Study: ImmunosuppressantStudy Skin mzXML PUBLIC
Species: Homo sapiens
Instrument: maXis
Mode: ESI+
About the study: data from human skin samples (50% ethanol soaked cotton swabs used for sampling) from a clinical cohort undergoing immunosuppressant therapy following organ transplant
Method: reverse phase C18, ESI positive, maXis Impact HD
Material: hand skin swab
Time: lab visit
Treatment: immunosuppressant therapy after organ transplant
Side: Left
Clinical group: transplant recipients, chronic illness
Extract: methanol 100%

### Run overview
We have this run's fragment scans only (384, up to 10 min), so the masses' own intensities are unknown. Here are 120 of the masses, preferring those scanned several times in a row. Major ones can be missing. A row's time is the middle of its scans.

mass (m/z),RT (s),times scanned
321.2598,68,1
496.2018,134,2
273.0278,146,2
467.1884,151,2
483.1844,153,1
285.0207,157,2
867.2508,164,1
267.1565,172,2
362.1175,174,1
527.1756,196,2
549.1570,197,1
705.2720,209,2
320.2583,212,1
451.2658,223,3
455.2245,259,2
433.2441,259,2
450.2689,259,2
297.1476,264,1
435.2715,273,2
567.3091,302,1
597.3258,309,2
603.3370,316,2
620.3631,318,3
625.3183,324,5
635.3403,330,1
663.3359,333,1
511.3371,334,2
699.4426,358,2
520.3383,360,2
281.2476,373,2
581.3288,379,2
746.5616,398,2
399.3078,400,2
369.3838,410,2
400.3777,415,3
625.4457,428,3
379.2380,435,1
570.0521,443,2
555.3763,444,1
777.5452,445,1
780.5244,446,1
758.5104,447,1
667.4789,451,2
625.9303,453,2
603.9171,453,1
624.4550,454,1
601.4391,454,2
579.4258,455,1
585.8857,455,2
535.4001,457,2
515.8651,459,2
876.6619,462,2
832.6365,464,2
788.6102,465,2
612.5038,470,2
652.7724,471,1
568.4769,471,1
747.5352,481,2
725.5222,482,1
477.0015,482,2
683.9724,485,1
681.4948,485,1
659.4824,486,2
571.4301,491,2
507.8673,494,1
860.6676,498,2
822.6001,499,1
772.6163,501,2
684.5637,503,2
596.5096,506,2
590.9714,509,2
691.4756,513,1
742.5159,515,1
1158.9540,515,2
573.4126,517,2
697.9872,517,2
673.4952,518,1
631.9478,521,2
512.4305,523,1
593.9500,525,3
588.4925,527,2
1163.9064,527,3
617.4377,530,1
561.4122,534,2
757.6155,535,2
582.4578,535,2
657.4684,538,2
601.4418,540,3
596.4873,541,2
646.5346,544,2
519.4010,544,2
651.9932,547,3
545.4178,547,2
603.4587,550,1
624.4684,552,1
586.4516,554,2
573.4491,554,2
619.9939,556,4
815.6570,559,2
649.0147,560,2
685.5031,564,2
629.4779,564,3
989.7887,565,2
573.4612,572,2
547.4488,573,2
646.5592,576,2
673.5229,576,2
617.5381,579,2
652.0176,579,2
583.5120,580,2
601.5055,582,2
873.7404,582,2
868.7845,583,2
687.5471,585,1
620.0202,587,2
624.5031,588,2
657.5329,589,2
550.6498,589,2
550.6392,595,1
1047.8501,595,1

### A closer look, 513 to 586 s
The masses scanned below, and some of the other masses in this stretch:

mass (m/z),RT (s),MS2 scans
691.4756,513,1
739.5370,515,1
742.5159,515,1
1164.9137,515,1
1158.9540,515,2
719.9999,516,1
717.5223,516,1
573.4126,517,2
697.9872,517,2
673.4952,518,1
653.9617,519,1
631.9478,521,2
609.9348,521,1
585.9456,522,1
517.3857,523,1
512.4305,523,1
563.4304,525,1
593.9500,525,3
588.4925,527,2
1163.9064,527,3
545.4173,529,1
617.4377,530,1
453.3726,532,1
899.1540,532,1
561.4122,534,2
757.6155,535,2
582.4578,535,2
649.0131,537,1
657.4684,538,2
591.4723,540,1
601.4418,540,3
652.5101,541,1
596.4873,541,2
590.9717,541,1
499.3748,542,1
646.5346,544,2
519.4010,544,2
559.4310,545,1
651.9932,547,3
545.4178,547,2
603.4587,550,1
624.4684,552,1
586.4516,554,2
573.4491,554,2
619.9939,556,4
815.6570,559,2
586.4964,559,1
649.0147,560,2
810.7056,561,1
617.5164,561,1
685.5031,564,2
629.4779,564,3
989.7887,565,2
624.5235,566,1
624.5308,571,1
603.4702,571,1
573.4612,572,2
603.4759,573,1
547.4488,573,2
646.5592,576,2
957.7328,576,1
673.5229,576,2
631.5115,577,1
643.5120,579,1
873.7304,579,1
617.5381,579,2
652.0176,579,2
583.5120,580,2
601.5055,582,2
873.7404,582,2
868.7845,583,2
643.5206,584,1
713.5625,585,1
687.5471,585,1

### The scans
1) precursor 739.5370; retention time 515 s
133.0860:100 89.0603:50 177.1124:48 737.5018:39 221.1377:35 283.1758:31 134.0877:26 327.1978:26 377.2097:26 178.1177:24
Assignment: Best ion formula, uncertain: C42H75O10+.
Peak assignments:
- 377.2097 C25H29O3+
- 327.1978 C21H27O3+
- 283.1758 C12H27O7+

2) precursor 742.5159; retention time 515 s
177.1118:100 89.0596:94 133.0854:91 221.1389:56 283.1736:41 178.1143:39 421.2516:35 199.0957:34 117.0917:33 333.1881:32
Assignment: Small ions: 117.0917 C6H13O2+, 89.0596 C4H9O2+. Often a marker: 89.0596 (polyethylene glycol unit); isomers are possible.

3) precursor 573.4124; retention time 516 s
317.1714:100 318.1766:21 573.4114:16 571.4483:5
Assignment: Ion C33H58NaO6+, likely [M+Na]+ of C33H58O6; structure open.
Peak assignments:
- 573.4114 precursor
- 317.1714 C17H26NaO4+

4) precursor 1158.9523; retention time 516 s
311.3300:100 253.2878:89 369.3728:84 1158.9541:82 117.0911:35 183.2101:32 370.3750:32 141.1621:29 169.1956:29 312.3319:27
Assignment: Best ion formula, uncertain: C63H132NO16+.
Structure candidates for C63H128O16 [M+NH4]+, most likely first:
- CCCCCCCCCCCCCCCCCCOC(C)COC(C)COC(C)COC(C)COC(C)COC(C)COC(C)COC(C)COC(C)COC(C)COC(C)COC(C)COC(C)COC(C)COC(C)CO (12%)
- CCCCCCCCCCCCCCCCCCOCC(C)OCC(C)OCC(C)OCC(C)OCC(C)OCC(C)OCC(C)OCC(C)OCC(C)OCC(C)OCC(C)OCC(C)OCC(C)OCC(C)OCC(C)O (in silico) (11%)
- something else (77%)
Peak assignments:
- 1158.9541 precursor
- 369.3728 C24H49O2+
- 311.3300 C21H43O+
- 253.2878 C18H37+
- 183.2101 C13H27+
- 169.1956 C12H25+
- 117.0911 C6H13O2+

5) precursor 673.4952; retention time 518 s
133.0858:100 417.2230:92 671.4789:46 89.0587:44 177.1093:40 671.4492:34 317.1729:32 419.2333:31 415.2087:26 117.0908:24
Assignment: Small ions: 89.0587 C4H9O2+. Often a marker: 89.0587 (polyethylene glycol unit); isomers are possible.

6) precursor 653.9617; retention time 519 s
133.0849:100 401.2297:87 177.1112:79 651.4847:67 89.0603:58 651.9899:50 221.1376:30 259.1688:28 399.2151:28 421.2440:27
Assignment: Small ions: 89.0603 C4H9O2+. Often a marker: 89.0603 (polyethylene glycol unit); isomers are possible.

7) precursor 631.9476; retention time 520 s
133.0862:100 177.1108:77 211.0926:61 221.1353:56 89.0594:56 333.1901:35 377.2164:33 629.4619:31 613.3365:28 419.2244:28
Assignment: Small ions: 133.0862 C6H13O3+, 89.0594 C4H9O2+. Often a marker: 133.0862 (polyethylene glycol unit), 89.0594 (polyethylene glycol unit); isomers are possible.

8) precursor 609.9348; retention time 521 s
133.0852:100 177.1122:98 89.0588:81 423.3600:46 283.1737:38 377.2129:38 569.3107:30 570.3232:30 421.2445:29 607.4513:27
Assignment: Small ions: 89.0588 C4H9O2+. Often a marker: 89.0588 (polyethylene glycol unit); isomers are possible.

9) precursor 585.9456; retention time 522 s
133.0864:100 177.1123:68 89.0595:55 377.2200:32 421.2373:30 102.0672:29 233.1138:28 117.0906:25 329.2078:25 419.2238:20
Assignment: Small ions: 133.0864 C6H13O3+, 89.0595 C4H9O2+. Often a marker: 133.0864 (polyethylene glycol unit), 89.0595 (polyethylene glycol unit); isomers are possible.

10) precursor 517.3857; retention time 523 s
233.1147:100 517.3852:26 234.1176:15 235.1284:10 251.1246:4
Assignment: Ion C30H54NaO5+, likely [M+Na]+ of C30H54O5; structure open. This ion alone may not settle the call.
Peak assignments:
- 517.3852 precursor
- 251.1246 C12H20NaO4+
- 233.1147 C12H18NaO3+

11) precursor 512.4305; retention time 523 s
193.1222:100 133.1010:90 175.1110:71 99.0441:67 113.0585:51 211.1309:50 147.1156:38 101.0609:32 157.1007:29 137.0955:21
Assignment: Comes out with scan 10, and together they fit one molecule, C30H54O5, as [M+Na]+ there and [M+NH4]+ here. So this ion is probably C30H58NO5+.
Peak assignments:
- 193.1222 C12H17O2+
- 175.1110 C12H15O+
- 157.1007 C12H13+
- 137.0955 C9H13O+
- 133.1010 C10H13+
- 99.0441 C5H7O2+

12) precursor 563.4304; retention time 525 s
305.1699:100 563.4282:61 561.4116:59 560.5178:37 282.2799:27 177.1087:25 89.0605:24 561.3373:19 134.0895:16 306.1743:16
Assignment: Best ion formula, uncertain: C34H59O6+. A better scan would help confirm this. Some main peaks are unassigned, so the spectrum may be mixed.

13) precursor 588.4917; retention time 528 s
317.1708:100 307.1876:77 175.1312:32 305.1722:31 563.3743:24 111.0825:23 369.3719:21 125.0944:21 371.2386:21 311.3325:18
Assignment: No confident match or formula.

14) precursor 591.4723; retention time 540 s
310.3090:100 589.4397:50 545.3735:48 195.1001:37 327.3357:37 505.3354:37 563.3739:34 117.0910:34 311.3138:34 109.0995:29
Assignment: No annotation.

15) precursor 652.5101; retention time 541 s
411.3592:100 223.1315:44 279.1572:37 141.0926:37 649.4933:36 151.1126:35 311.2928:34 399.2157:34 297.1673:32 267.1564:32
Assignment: Small ions: 151.1126 C10H15O+.

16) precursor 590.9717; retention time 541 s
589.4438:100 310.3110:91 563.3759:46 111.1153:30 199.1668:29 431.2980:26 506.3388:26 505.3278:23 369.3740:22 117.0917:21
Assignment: Small ions: 117.0917 C6H13O2+.

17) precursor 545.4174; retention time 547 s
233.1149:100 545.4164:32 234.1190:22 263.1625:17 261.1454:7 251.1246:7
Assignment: Best ion formula, uncertain: C34H57O5+. A better scan would help confirm this.

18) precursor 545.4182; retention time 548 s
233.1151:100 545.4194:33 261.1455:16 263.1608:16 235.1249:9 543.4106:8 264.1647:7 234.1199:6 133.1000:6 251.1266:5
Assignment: Best ion formula, uncertain: C34H57O5+. A better scan would help confirm this.

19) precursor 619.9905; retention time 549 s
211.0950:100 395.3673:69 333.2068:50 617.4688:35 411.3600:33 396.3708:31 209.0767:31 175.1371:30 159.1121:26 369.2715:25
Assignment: Not annotated.

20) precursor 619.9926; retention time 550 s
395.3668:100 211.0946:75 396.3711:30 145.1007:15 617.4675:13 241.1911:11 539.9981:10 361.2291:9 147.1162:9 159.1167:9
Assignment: Small ions: 159.1167 C12H15+, 147.1162 C11H15+, 145.1007 C11H13+.

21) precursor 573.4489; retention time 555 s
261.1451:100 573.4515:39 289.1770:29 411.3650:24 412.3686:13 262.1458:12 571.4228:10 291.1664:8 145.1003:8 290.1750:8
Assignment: Best ion formula, uncertain: C36H61O5+. A better scan would help confirm this. Some main peaks are unassigned, so the spectrum may be mixed.

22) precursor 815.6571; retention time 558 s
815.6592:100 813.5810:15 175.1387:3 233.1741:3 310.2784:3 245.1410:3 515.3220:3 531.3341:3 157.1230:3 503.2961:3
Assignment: Best ion formula, uncertain: C45H92NaO10+. This ion alone may not settle the call.

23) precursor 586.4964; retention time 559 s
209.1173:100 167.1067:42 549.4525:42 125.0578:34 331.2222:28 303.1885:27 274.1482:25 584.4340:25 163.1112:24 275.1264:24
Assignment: Unknown.

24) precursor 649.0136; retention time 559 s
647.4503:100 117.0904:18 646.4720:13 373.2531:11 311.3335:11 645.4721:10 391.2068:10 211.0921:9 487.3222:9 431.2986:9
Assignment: Unassigned.

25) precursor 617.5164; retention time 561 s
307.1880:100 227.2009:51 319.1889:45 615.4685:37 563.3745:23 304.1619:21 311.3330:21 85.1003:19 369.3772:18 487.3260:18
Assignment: Small ions: 85.1003 C6H13+.

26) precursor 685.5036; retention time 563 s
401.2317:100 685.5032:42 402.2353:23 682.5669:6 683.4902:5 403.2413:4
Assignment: Best ion formula, uncertain: C40H70NaO7+.
Peak assignments:
- 685.5032 precursor
- 401.2317 C22H34NaO5+

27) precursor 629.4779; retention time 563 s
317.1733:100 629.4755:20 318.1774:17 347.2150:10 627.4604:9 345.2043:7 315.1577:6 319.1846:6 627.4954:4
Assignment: Best ion formula, uncertain: C37H66NaO6+.

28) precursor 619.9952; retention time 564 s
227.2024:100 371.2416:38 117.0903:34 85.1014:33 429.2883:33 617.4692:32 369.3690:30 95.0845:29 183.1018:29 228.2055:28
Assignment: Small ions: 85.1014 C6H13+.

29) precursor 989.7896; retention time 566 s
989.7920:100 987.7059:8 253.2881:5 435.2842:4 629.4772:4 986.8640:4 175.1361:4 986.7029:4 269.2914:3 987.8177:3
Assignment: Unknown.

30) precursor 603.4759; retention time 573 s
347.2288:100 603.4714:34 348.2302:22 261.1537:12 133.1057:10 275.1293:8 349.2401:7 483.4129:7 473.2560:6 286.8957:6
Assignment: Best ion formula, uncertain: C36H68KO4+. This ion alone may not settle the call. Some main peaks are unassigned, so the spectrum may be mixed.

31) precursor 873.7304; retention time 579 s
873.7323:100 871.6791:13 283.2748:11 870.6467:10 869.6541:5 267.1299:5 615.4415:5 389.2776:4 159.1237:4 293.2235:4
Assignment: Small ions: 159.1237 C6H15N4O+.

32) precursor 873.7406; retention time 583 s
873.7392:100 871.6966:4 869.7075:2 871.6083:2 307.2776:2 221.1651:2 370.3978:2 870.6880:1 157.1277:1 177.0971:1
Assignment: No confident match or formula.

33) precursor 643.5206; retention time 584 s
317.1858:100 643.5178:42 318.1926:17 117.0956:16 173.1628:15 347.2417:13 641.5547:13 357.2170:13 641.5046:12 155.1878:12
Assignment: Unassigned.

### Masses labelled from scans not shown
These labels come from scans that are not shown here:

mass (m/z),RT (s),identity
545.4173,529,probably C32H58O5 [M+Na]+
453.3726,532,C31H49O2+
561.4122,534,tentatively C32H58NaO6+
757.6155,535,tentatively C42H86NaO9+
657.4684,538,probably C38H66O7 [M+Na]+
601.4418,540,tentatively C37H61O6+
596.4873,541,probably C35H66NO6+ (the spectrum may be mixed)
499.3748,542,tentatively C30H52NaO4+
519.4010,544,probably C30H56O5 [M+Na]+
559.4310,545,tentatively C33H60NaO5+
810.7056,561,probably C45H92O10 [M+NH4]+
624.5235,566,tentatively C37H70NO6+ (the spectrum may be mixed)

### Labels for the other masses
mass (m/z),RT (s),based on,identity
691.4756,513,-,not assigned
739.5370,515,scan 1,tentatively C42H75O10+
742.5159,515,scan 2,not assigned
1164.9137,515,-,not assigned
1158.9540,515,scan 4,tentatively C63H132NO16+
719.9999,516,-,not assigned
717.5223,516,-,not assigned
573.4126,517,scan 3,probably C33H58O6 [M+Na]+
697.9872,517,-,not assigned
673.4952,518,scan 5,not assigned
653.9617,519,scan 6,not assigned
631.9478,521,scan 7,not assigned
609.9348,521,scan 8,not assigned
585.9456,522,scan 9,not assigned
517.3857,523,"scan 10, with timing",probably [M+Na]+ of the molecule that gives 512.4305 (C30H54O5)
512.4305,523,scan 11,probably C30H54O5 [M+NH4]+
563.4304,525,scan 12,tentatively C34H59O6+ (the spectrum may be mixed)
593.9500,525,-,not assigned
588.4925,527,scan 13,not assigned
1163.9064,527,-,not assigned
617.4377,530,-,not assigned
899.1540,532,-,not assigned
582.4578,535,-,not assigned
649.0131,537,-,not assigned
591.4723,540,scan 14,not assigned
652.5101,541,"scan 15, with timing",probably [M+NH4]+ of the molecule that gives 657.4684 (C38H66O7)
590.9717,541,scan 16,not assigned
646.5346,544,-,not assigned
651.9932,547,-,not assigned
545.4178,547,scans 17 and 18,tentatively C34H57O5+
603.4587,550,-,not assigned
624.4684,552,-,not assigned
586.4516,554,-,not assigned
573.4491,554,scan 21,tentatively C36H61O5+ (the spectrum may be mixed)
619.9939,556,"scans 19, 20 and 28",not assigned
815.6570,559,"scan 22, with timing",probably [M+Na]+ of the molecule that gives 810.7056 (C45H92O10)
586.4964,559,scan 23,not assigned
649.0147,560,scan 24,not assigned
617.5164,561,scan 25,not assigned
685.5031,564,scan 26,tentatively C40H70NaO7+
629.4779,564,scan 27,tentatively C37H66NaO6+
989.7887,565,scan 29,not assigned
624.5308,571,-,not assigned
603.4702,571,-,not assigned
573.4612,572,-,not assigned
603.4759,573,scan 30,tentatively C36H68KO4+ (the spectrum may be mixed)
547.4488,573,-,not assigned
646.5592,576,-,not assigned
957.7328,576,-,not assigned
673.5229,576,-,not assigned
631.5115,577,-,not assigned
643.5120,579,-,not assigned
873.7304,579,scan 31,not assigned
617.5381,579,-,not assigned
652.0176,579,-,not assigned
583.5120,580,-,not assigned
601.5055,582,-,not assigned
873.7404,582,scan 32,not assigned
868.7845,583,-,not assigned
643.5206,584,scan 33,not assigned
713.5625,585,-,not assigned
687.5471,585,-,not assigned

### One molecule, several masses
- At 523 s, 2 masses probably come from one molecule, C30H54O5: 512.4305 [M+NH4]+ and 517.3857 [M+Na]+.
- At 538 s, 2 masses probably come from one molecule, C38H66O7: 657.4684 [M+Na]+ and 652.5101 [M+NH4]+.
- At 561 s, 2 masses probably come from one molecule, C45H92O10: 810.7056 [M+NH4]+ and 815.6570 [M+Na]+.